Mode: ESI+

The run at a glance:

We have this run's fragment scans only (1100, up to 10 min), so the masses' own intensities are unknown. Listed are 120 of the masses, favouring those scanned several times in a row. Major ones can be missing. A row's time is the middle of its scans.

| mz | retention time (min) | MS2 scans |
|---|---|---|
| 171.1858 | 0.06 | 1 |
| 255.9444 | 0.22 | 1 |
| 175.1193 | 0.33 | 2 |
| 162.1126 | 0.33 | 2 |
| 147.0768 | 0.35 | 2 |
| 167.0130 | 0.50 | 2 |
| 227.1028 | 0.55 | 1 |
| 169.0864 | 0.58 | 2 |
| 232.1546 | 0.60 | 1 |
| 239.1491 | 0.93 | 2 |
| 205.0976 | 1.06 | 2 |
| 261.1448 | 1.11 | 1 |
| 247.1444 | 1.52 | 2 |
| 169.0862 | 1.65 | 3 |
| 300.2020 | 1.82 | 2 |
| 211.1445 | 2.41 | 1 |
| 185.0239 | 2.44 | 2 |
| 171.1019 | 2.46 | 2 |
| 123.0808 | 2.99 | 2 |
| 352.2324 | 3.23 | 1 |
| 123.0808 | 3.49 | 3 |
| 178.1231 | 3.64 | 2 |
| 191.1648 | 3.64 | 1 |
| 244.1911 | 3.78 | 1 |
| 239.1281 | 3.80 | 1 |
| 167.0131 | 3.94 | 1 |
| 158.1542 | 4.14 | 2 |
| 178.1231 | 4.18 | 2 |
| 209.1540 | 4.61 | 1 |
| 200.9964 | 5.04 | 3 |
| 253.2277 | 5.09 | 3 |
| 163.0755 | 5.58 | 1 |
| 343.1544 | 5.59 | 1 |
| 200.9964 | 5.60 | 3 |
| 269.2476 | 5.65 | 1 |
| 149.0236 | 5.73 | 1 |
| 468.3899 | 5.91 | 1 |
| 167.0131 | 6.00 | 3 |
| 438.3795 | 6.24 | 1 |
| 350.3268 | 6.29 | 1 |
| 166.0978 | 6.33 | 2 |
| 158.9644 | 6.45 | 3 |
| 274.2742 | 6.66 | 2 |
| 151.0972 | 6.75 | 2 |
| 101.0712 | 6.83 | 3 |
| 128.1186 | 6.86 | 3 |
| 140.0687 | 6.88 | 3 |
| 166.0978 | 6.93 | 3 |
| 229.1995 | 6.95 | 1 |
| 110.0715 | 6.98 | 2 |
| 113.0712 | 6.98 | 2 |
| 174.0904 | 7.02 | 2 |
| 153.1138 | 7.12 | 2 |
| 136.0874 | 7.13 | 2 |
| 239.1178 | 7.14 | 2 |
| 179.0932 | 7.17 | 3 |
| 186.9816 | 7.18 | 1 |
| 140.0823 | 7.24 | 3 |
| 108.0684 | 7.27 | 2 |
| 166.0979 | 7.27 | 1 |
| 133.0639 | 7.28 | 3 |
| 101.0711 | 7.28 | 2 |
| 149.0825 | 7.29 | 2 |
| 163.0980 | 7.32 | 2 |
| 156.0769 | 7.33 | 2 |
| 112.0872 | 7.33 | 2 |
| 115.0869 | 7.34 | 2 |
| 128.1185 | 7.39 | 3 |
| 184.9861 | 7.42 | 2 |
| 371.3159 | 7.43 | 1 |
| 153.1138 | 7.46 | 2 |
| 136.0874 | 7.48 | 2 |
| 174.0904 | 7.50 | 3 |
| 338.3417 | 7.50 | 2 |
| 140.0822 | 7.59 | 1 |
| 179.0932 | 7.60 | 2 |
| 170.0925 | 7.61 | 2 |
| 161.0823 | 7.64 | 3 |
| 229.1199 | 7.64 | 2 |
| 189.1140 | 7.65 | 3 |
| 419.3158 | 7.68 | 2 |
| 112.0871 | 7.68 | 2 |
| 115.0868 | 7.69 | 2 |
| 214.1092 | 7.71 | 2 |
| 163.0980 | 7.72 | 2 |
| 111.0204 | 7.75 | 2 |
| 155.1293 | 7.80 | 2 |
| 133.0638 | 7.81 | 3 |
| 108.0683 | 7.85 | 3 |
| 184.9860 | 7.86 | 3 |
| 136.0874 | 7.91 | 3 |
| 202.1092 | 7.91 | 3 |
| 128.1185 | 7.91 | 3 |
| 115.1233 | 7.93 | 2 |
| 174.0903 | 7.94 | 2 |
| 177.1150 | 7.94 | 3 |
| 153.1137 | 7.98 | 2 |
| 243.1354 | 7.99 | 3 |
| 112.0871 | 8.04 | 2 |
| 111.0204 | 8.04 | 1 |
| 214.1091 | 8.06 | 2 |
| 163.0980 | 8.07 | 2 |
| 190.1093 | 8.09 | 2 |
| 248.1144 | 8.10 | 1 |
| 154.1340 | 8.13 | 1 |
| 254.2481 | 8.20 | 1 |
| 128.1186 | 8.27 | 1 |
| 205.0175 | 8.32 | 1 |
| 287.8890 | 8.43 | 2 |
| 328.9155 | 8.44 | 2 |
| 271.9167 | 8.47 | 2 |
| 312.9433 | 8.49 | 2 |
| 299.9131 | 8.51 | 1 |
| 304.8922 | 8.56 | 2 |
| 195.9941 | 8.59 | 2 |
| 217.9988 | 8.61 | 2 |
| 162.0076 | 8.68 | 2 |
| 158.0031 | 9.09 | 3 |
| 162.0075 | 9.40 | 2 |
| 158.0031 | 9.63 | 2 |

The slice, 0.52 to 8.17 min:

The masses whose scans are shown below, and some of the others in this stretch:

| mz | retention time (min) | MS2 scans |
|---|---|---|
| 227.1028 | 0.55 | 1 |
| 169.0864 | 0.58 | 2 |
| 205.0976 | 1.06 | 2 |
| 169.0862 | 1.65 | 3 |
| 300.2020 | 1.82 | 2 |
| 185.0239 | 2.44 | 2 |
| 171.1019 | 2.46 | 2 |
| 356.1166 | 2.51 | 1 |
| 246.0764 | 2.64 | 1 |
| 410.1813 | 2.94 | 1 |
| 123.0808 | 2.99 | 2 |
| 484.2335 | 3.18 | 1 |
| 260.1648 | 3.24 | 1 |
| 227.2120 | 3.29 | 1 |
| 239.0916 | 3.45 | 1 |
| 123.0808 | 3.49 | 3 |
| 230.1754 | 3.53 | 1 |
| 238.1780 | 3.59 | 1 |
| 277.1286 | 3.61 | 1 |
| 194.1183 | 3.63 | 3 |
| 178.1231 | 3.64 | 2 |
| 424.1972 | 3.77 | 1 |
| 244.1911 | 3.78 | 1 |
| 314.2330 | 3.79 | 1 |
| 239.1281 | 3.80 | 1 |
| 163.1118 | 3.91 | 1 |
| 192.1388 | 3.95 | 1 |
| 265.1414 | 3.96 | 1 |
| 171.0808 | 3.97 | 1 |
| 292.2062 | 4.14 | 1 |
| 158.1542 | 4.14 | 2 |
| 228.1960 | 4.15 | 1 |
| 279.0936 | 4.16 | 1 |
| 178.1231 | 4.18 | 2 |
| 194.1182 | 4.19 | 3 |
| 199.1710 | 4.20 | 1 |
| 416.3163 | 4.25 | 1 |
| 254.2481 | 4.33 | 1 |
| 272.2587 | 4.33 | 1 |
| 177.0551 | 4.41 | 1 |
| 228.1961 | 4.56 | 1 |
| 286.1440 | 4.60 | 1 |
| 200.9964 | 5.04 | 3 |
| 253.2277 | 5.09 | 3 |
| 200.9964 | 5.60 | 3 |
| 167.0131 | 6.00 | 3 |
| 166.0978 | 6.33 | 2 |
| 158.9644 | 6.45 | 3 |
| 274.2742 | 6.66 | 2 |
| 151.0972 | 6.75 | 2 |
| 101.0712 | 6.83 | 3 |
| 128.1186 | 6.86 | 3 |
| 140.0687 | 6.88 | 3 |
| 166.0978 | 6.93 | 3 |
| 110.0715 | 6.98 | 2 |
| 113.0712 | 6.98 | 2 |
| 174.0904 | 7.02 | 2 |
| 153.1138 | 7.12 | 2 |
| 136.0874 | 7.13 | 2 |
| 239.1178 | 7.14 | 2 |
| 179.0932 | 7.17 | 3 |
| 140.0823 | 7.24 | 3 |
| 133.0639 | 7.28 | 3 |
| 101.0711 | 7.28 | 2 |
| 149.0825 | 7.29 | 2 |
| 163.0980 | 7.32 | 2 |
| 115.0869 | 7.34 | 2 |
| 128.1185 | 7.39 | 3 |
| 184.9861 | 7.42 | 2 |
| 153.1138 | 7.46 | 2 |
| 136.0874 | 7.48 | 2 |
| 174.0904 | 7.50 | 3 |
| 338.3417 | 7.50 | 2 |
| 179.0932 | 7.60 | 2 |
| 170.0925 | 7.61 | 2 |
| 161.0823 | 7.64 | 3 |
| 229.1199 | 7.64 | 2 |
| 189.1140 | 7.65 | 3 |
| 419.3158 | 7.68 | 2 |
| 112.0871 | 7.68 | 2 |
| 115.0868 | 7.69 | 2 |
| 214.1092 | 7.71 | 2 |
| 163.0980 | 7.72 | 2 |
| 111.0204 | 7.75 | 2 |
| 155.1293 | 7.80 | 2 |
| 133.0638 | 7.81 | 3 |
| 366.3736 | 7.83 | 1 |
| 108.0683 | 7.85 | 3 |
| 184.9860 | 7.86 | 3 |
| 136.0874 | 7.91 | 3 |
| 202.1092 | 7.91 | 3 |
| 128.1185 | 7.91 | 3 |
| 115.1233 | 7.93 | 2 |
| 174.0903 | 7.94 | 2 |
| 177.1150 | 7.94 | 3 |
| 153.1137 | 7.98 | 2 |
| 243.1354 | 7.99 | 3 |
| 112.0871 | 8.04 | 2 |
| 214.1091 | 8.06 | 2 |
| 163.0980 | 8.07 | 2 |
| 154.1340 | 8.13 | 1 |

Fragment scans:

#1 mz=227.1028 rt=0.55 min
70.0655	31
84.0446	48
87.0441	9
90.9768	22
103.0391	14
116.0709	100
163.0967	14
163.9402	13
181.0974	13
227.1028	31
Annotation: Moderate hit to PyroGlu-Pro, O=C1CCC(C(=O)N2CCCC2C(=O)O)N1; C10H14N2O4 as [M+H]+. The formula is firmer than the structure.
Fragment ions: 70.0655: C4H8N+; 84.0446: C4H6NO+; 116.0709: C5H10NO2+; 181.0974: C9H13N2O2+ (loss of CH2O2); 227.1028: precursor

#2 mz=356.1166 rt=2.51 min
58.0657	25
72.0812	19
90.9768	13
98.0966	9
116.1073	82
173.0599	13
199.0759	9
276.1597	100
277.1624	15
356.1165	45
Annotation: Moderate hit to 4-Hydroxypropanolol-sulfate, CC(C)NCC(O)COc1ccc(OS(=O)(=O)O)c2ccccc12; C16H21NO6S as [M+H]+. The formula is firmer than the structure.
Fragment ions: 58.0657: C3H8N+; 72.0812: C4H10N+; 98.0966: C6H12N+; 116.1073: C6H14NO+; 173.0599: C11H9O2+; 199.0759: C13H11O2+; 276.1597: C16H22NO3+ (loss of SO3); 356.1165: precursor

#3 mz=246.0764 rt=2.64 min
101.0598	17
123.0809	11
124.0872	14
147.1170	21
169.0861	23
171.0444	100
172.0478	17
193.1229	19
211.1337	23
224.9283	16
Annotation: Precursor loses C2H5NO2 to 171.0444. Small ions: 124.0872 C6H10N3+. Formula candidates: C13H12NO4+ 0.45. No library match.

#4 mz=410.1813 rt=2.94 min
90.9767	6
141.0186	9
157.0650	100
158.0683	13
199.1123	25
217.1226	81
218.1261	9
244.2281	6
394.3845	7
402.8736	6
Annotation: C20H28NO8+; most likely C20H24O8 as [M+NH4]+. No structure assigned. Confidence 0.97.
Fragment ions: 141.0186: C6H5O4+; 157.0650: C11H9O+; 199.1123: C14H15O+; 217.1226: C14H17O2+

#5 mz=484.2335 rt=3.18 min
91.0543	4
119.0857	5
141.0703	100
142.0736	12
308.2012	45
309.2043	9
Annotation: Tentatively CN(CC=CC#CC(C)(C)COC1OC(C(=O)O)C(O)C(O)C1O)Cc1cccc2ccccc12 or a related isomer (C27H33NO7, [M+H]+). Confidence 0.64.
Fragment ions: 119.0857: C9H11+; 141.0703: C11H9+; 308.2012: C21H26NO+

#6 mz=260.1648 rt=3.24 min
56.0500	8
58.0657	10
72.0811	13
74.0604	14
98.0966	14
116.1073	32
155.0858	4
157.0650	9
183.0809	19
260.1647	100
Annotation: C16H22NO2+; most likely C16H21NO2 as [M+H]+. No structure assigned. Confidence 1.00. Class: Naphthalenes.
Fragment ions: 56.0500: C3H6N+; 58.0657: C3H8N+; 72.0811: C4H10N+; 74.0604: C3H8NO+; 98.0966: C6H12N+; 116.1073: C6H14NO+; 155.0858: C12H11+; 157.0650: C11H9O+; 183.0809: C13H11O+; 260.1647: precursor

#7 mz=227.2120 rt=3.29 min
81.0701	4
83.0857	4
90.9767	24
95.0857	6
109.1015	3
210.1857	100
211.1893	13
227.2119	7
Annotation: Best ion formula, uncertain: C13H27N2O+. Confidence 0.79.
Fragment ions: 95.0857: C7H11+; 210.1857: C13H24NO+ (loss of NH3); 227.2119: precursor

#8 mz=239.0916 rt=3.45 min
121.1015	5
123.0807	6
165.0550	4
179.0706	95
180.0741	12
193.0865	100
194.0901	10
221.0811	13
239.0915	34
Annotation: C12H15O5+; most likely C12H14O5 as [M+H]+. No structure assigned. Confidence 0.97.
Fragment ions: 121.1015: C9H13+; 123.0807: C8H11O+; 179.0706: C10H11O3+ (loss of C2H4O2); 193.0865: C11H13O3+ (loss of CH2O2); 221.0811: C12H13O4+ (loss of H2O); 239.0915: precursor
Structure candidates for C12H14O5 [M+H]+, most likely first: 3-carboxy-4-methyl-5-propylene-2-furanpropanoic acid, CC=Cc1oc(CCC(=O)O)c(C(=O)O)c1C, p=19%; 3,4-dimethyl-5-carboxyethyl-2-furanacrylic acid, Cc1c(C=CC(=O)O)oc(CCC(=O)O)c1C, p=14%; CC1=CC(=O)C(CC(=O)O)(CC(=O)O)C(C)=C1, p=4%; CC1=CC=C(C)C(CC(=O)O)(CC(=O)O)C1=O, p=3%; not listed, p=60%

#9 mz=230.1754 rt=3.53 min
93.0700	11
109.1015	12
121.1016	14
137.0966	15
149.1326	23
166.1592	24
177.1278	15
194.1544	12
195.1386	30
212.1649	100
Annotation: C12H24NO3+; most likely C12H23NO3 as [M+H]+. No structure assigned. Confidence 0.94. Class: Fatty Acyls.
Fragment ions: 93.0700: C7H9+; 109.1015: C8H13+; 121.1016: C9H13+; 137.0966: C9H13O+; 149.1326: C11H17+; 166.1592: C11H20N+ (loss of CH2O2 + H2O); 177.1278: C12H17O+ (loss of 2 H2O + NH3); 194.1544: C12H20NO+ (loss of 2 H2O); 195.1386: C12H19O2+ (loss of H2O + NH3); 212.1649: C12H22NO2+ (loss of H2O)
Structure candidates for C12H23NO3 [M+H]+, most likely first: 12-amino-12-oxododecanoic acid, NC(=O)CCCCCCCCCCC(=O)O (in silico), p=21%; not listed, p=79%

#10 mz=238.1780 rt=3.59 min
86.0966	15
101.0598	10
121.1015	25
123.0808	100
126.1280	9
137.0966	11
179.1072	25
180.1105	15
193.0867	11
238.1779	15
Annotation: Composition C12H25NNaO2+; not identified further. This ion alone may not settle the call. Confidence 0.98.
Fragment ions: 86.0966: C5H12N+; 101.0598: C5H9O2+; 121.1015: C9H13+; 123.0808: C8H11O+; 126.1280: C8H16N+; 137.0966: C9H13O+; 238.1779: precursor

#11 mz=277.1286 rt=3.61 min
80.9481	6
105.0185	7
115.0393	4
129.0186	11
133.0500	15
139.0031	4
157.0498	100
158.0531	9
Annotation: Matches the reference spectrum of Triethyl citrate. Formula C12H20O7, ion [M+H]+, structure CCOC(=O)CC(O)(CC(=O)OCC)C(=O)OCC. Stereochemistry is not determined.
Fragment ions: 105.0185: C3H5O4+; 115.0393: C5H7O3+; 129.0186: C5H5O4+; 133.0500: C5H9O4+; 157.0498: C7H9O4+

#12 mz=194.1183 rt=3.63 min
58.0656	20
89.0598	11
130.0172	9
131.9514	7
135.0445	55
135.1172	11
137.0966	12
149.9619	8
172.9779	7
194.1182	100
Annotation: Composition C11H16NO2+; not identified further. Confidence 0.99.
Fragment ions: 58.0656: C3H8N+; 135.0445: C8H7O2+ (loss of C3H9N); 135.1172: C10H15+ (loss of CHNO2); 137.0966: C9H13O+ (loss of C2H3NO); 194.1182: precursor
Structure candidates, most likely first: (3-carboxyphenyl)methyl-trimethylazanium, C[N+](C)(C)Cc1cccc(C(=O)O)c1 as [M]+, p=22%; (4-carboxyphenyl)methyl-trimethylazanium, C[N+](C)(C)Cc1ccc(C(=O)O)cc1 as [M]+, p=17%; 1,3-Benzodioxolylbutanamine, CCC(N)Cc1ccc2c(c1)OCO2 as [M+H]+, p=11%; C[N+](C)(C)CC(=O)c1ccc(O)cc1 as [M]+ (in silico), p=3%; not listed, p=47%

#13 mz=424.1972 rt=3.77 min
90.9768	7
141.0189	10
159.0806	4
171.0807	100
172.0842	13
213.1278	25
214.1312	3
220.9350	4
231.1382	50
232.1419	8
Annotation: Composition C21H30NO8+; not identified further. Confidence 0.90.
Fragment ions: 141.0189: C6H5O4+; 171.0807: C12H11O+; 213.1278: C15H17O+; 231.1382: C15H19O2+

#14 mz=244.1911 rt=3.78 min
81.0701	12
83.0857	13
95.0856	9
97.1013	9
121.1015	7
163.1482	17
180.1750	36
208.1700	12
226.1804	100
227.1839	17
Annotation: C13H26NO3+; most likely C13H25NO3 as [M+H]+. No structure assigned. Confidence 0.98.
Fragment ions: 81.0701: C6H9+; 83.0857: C6H11+; 95.0856: C7H11+; 97.1013: C7H13+; 121.1015: C9H13+; 163.1482: C12H19+; 180.1750: C12H22N+ (loss of CH2O2 + H2O); 208.1700: C13H22NO+ (loss of 2 H2O); 226.1804: C13H24NO2+ (loss of H2O)
Structure candidates for C13H25NO3 [M+H]+, most likely first: 13-amino-13-oxotridecanoic acid, NC(=O)CCCCCCCCCCCC(=O)O (in silico), p=21%; not listed, p=79%

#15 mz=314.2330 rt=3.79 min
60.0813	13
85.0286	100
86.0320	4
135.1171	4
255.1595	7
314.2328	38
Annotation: Lipid: CAR 10:1 (C17H31NO4, [M+H]+). Double-bond position and branching are not determined.
Fragment ions: 60.0813: C3H10N+; 85.0286: C4H5O2+; 135.1171: C10H15+; 255.1595: C14H23O4+ (loss of C3H9N); 314.2328: precursor

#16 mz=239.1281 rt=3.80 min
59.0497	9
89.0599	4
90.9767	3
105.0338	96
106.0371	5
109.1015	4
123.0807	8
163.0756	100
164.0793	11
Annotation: C13H19O4+; most likely C13H18O4 as [M+H]+. No structure assigned. Confidence 0.97.
Fragment ions: 59.0497: C3H7O+; 89.0599: C4H9O2+; 105.0338: C7H5O+; 123.0807: C8H11O+; 163.0756: C10H11O2+ (loss of C3H8O2)
Structure candidates for C13H18O4 [M+H]+, most likely first: 2-[2-(2-methoxyethoxy)ethoxy]-1-phenylethanone, COCCOCCOCC(=O)c1ccccc1, p=14%; 1-(2-hydroxypropoxy)propan-2-yl benzoate, CC(O)COCC(C)OC(=O)c1ccccc1, p=9%; not listed, p=77%

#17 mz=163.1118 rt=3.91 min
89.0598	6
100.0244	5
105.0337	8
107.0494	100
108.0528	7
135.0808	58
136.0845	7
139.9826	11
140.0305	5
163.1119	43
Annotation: Composition C11H15O+; not identified further. Confidence 1.00.
Fragment ions: 105.0337: C7H5O+ (loss of C4H10); 107.0494: C7H7O+ (loss of C4H8); 135.0808: C9H11O+ (loss of C2H4); 163.1119: precursor
Structure candidates for C11H16O2 [M+H-H2O]+, most likely first: 1-(4-ethoxyphenyl)propan-1-ol, CCOc1ccc(C(O)CC)cc1, p=18%; not listed, p=82%

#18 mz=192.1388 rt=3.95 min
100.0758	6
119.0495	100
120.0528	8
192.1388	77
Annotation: Composition C12H18NO+; not identified further. Confidence 1.00.
Fragment ions: 100.0758: C5H10NO+ (loss of C7H8); 119.0495: C8H7O+ (loss of C4H11N); 192.1388: precursor

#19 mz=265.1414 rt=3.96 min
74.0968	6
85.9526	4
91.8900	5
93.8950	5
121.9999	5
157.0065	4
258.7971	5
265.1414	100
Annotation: Best ion formula, uncertain: C13H22NaO4+. This ion alone may not settle the call.

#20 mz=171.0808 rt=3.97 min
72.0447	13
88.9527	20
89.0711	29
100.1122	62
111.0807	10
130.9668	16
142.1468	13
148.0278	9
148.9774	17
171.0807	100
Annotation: Formula: undetermined. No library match.

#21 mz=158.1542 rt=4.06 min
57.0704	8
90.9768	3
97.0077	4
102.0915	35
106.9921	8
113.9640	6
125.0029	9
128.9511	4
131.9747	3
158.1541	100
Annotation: Composition C9H20NO+; not identified further. Confidence 1.00.
Fragment ions: 57.0704: C4H9+; 102.0915: C5H12NO+ (loss of C4H8); 158.1541: precursor

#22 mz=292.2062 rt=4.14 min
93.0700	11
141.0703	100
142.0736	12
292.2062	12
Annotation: Composition C21H26N+; not identified further. Confidence 1.00. Class: Naphthalenes.
Fragment ions: 93.0700: C7H9+; 141.0703: C11H9+; 292.2062: precursor

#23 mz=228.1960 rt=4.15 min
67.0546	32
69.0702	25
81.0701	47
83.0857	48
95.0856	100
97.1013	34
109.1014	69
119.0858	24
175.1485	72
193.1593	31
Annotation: Composition C13H26NO2+; not identified further. Confidence 1.00.
Fragment ions: 67.0546: C5H7+; 69.0702: C5H9+; 81.0701: C6H9+; 83.0857: C6H11+; 95.0856: C7H11+; 97.1013: C7H13+; 109.1014: C8H13+; 119.0858: C9H11+; 175.1485: C13H19+ (loss of 2 H2O + NH3); 193.1593: C13H21O+ (loss of H2O + NH3)

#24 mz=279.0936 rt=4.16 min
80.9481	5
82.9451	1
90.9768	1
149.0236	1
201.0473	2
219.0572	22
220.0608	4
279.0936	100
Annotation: Best ion formula, uncertain: C18H16OP+.

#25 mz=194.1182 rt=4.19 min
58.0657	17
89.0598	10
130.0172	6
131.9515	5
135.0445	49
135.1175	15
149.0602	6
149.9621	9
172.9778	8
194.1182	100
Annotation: Best ion formula, uncertain: C11H16NO2+. Confidence 0.66.
Fragment ions: 58.0657: C3H8N+; 135.0445: C8H7O2+ (loss of C3H9N); 135.1175: C10H15+ (loss of CHNO2); 149.0602: C9H9O2+ (loss of C2H7N); 194.1182: precursor
Structure candidates for C11H16NO2 [M]+, most likely first: (3-carboxyphenyl)methyl-trimethylazanium, C[N+](C)(C)Cc1cccc(C(=O)O)c1, p=47%; (4-carboxyphenyl)methyl-trimethylazanium, C[N+](C)(C)Cc1ccc(C(=O)O)cc1, p=5%; not listed, p=48%

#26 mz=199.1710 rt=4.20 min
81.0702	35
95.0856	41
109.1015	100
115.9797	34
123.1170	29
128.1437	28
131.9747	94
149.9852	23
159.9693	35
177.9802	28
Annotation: Best ion formula, uncertain: C12H23O2+.

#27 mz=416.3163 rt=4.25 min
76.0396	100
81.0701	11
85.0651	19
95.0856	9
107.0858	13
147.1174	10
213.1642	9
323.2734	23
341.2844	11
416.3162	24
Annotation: Composition C26H42NO3+; not identified further. Confidence 1.00. Class: Steroids and steroid derivatives.
Fragment ions: 76.0396: C2H6NO2+; 81.0701: C6H9+; 85.0651: C5H9O+; 95.0856: C7H11+; 107.0858: C8H11+; 147.1174: C11H15+; 213.1642: C16H21+; 323.2734: C24H35+ (loss of C2H7NO3); 341.2844: C24H37O+ (loss of C2H5NO2); 416.3162: precursor

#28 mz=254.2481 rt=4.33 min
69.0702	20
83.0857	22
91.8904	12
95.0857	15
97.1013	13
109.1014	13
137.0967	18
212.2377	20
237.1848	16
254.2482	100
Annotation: Composition C16H32NO+; not identified further. Confidence 0.99.
Fragment ions: 69.0702: C5H9+; 83.0857: C6H11+; 95.0857: C7H11+; 97.1013: C7H13+; 109.1014: C8H13+; 137.0967: C9H13O+; 212.2377: C14H30N+ (loss of C2H2O); 254.2482: precursor

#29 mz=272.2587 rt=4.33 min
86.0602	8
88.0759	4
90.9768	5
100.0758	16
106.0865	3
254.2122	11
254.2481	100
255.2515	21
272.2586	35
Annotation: C16H34NO2+; most likely C16H33NO2 as [M+H]+. No structure assigned. Confidence 0.79.
Fragment ions: 86.0602: C4H8NO+; 100.0758: C5H10NO+; 254.2481: C16H32NO+ (loss of H2O); 272.2586: precursor
Structure candidates for C16H33NO2 [M+H]+, most likely first: CCCCCCCCCCCCN1CCOC(O)C1 (in silico), p=11%; not listed, p=89%

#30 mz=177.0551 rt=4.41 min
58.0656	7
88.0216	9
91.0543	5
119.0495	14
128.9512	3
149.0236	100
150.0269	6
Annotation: Composition C10H9O3+; not identified further. Possibly formed in the source. Confidence 0.97.
Fragment ions: 91.0543: C7H7+ (loss of C3H2O3); 119.0495: C8H7O+ (loss of C2H2O2); 149.0236: C8H5O3+ (loss of C2H4)

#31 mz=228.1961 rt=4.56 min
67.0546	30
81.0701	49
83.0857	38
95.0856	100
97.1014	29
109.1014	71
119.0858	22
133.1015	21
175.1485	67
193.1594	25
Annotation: Composition C13H26NO2+; not identified further. Confidence 1.00. Class: Fatty Acyls.
Fragment ions: 67.0546: C5H7+; 81.0701: C6H9+; 83.0857: C6H11+; 95.0856: C7H11+; 97.1014: C7H13+; 109.1014: C8H13+; 119.0858: C9H11+; 133.1015: C10H13+; 175.1485: C13H19+ (loss of 2 H2O + NH3); 193.1594: C13H21O+ (loss of H2O + NH3)

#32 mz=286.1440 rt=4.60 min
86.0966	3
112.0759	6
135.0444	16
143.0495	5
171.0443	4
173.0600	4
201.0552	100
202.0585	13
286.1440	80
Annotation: Level 2: Piperine | C17H19NO3 | [M+H]+ | O=C(C=CC=Cc1ccc2c(c1)OCO2)N1CCCCC1 A positional isomer or stereoisomer could give the same spectrum.
Fragment ions: 86.0966: C5H12N+; 112.0759: C6H10NO+; 135.0444: C8H7O2+; 143.0495: C10H7O+; 171.0443: C11H7O2+; 173.0600: C11H9O2+; 201.0552: C12H9O3+ (loss of C5H11N); 286.1440: precursor

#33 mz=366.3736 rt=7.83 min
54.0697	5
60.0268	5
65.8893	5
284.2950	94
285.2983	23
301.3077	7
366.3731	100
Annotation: Composition C24H48NO+; not identified further. Confidence 0.92.
Fragment ions: 284.2950: C18H38NO+ (loss of C6H10); 366.3731: precursor
Structure candidates for C24H47NO [M+H]+, most likely first: N-cyclohexyloctadecanamide, CCCCCCCCCCCCCCCCCC(=O)NC1CCCCC1, p=17%; N-cyclohexyl-7-ethyl-2-pentylundecanamide, CCCCCC(CCCCC(CC)CCCC)C(=O)NC1CCCCC1, p=4%; not listed, p=79%

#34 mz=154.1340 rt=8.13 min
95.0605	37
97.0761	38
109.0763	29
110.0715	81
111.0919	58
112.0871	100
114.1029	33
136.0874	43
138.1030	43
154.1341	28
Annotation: C8H16N3+; most likely C8H15N3 as [M+H]+. No structure assigned. Confidence 0.84.
Fragment ions: 95.0605: C5H7N2+ (loss of C3H9N); 97.0761: C5H9N2+ (loss of C3H7N); 109.0763: C6H9N2+ (loss of C2H7N); 110.0715: C5H8N3+ (loss of C3H8); 111.0919: C6H11N2+ (loss of C2H5N); 112.0871: C5H10N3+ (loss of C3H6); 114.1029: C5H12N3+ (loss of C3H4); 138.1030: C7H12N3+ (loss of CH4); 154.1341: precursor

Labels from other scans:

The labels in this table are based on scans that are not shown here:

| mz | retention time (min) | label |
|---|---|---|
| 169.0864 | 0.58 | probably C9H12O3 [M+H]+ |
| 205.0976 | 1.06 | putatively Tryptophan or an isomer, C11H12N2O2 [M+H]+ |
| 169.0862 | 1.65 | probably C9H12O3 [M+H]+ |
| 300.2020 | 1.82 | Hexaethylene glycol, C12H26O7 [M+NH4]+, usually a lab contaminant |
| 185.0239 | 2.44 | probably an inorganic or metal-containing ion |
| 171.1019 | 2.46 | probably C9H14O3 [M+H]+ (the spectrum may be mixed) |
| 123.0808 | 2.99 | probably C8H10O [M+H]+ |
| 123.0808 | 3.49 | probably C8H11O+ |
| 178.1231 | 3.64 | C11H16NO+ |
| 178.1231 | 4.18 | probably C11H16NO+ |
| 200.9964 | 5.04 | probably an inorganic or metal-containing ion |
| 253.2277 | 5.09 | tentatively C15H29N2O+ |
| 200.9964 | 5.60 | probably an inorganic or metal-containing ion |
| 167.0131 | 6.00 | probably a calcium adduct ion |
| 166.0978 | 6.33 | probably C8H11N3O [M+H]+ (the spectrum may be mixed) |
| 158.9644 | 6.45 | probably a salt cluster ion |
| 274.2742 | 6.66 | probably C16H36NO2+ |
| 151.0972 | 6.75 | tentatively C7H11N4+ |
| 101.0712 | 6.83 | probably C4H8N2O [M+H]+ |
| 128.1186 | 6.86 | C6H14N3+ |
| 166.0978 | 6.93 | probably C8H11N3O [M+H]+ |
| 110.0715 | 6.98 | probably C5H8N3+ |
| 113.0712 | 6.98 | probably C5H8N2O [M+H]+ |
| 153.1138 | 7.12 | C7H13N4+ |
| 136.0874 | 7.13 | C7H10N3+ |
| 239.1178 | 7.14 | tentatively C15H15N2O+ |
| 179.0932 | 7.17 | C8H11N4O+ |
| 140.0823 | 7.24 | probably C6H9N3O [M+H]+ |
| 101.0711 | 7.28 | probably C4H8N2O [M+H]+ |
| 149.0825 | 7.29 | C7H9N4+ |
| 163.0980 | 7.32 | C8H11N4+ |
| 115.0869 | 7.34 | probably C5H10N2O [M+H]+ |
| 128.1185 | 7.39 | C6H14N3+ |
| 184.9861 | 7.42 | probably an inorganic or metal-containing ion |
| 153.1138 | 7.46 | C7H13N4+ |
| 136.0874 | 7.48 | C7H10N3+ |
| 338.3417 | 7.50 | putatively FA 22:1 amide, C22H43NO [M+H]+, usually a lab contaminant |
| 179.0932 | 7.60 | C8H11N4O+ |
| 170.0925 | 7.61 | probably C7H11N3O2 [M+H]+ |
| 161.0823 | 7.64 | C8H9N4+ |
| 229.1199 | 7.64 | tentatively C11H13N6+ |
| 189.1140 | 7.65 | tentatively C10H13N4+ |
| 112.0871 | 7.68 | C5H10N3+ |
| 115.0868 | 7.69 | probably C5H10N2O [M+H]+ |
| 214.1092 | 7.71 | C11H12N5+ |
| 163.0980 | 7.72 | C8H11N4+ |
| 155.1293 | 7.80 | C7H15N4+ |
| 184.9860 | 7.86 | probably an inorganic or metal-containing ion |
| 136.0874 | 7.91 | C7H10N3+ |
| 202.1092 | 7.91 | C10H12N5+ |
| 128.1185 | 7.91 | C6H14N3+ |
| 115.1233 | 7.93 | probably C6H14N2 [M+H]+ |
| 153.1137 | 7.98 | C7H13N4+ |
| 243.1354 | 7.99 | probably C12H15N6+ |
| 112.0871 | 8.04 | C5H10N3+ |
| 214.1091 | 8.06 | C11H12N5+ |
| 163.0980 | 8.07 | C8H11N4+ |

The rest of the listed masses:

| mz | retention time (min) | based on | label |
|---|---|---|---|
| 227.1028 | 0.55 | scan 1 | tentatively PyroGlu-Pro or an isomer, C10H14N2O4 [M+H]+ |
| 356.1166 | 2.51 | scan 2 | tentatively 4-Hydroxypropanolol-sulfate or an isomer, C16H21NO6S [M+H]+ |
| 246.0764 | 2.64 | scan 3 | no label |
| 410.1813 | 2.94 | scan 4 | probably C20H24O8 [M+NH4]+ |
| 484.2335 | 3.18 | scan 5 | tentatively CN(CC=CC#CC(C)(C)COC1OC(C(=O)O)C(O)C(O)C1O)Cc1cccc2ccccc12 or an isomer, C27H33NO7 [M+H]+ |
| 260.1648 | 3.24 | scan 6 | probably C16H21NO2 [M+H]+ |
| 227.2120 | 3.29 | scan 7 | tentatively C13H27N2O+ |
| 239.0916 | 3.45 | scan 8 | probably C12H14O5 [M+H]+ |
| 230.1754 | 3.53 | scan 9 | probably C12H23NO3 [M+H]+ |
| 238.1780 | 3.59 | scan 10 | probably C12H25NNaO2+ |
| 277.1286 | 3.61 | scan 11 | putatively Triethyl citrate, C12H20O7 [M+H]+, usually a lab contaminant |
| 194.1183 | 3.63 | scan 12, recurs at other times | C11H16NO2+ (perhaps background, or a peak's tail) |
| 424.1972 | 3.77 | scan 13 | C21H30NO8+ |
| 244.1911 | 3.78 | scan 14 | probably C13H25NO3 [M+H]+ |
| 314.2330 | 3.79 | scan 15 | CAR 10:1, C17H31NO4 [M+H]+ |
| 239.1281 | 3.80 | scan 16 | probably C13H18O4 [M+H]+ |
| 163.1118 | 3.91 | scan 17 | C11H15O+ |
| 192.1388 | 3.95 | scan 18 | C12H18NO+ |
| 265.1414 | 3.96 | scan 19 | tentatively C13H22NaO4+ |
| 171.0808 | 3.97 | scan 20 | no label |
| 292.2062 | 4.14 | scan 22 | C21H26N+ |
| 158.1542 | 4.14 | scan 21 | C9H20NO+ |
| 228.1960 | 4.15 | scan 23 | C13H26NO2+ |
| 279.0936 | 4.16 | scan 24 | tentatively C18H16OP+ |
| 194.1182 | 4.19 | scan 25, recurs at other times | tentatively C11H16NO2+ (perhaps background, or a peak's tail) |
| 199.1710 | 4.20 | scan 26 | tentatively C12H23O2+ |
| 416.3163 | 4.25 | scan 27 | C26H42NO3+ |
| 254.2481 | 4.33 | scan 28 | C16H32NO+ |
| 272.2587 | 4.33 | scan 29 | probably C16H33NO2 [M+H]+ |
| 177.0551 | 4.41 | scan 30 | probably C10H9O3+ |
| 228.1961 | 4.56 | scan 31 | C13H26NO2+ |
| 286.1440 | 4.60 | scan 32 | putatively Piperine, C17H19NO3 [M+H]+ |
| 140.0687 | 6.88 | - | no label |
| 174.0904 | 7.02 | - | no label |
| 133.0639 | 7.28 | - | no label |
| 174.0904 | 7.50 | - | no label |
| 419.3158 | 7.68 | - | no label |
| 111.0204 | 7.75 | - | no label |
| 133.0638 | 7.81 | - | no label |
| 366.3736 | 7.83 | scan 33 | C24H48NO+ |
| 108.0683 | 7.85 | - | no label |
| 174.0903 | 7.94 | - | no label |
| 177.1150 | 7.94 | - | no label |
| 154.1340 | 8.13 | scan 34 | probably C8H15N3 [M+H]+ |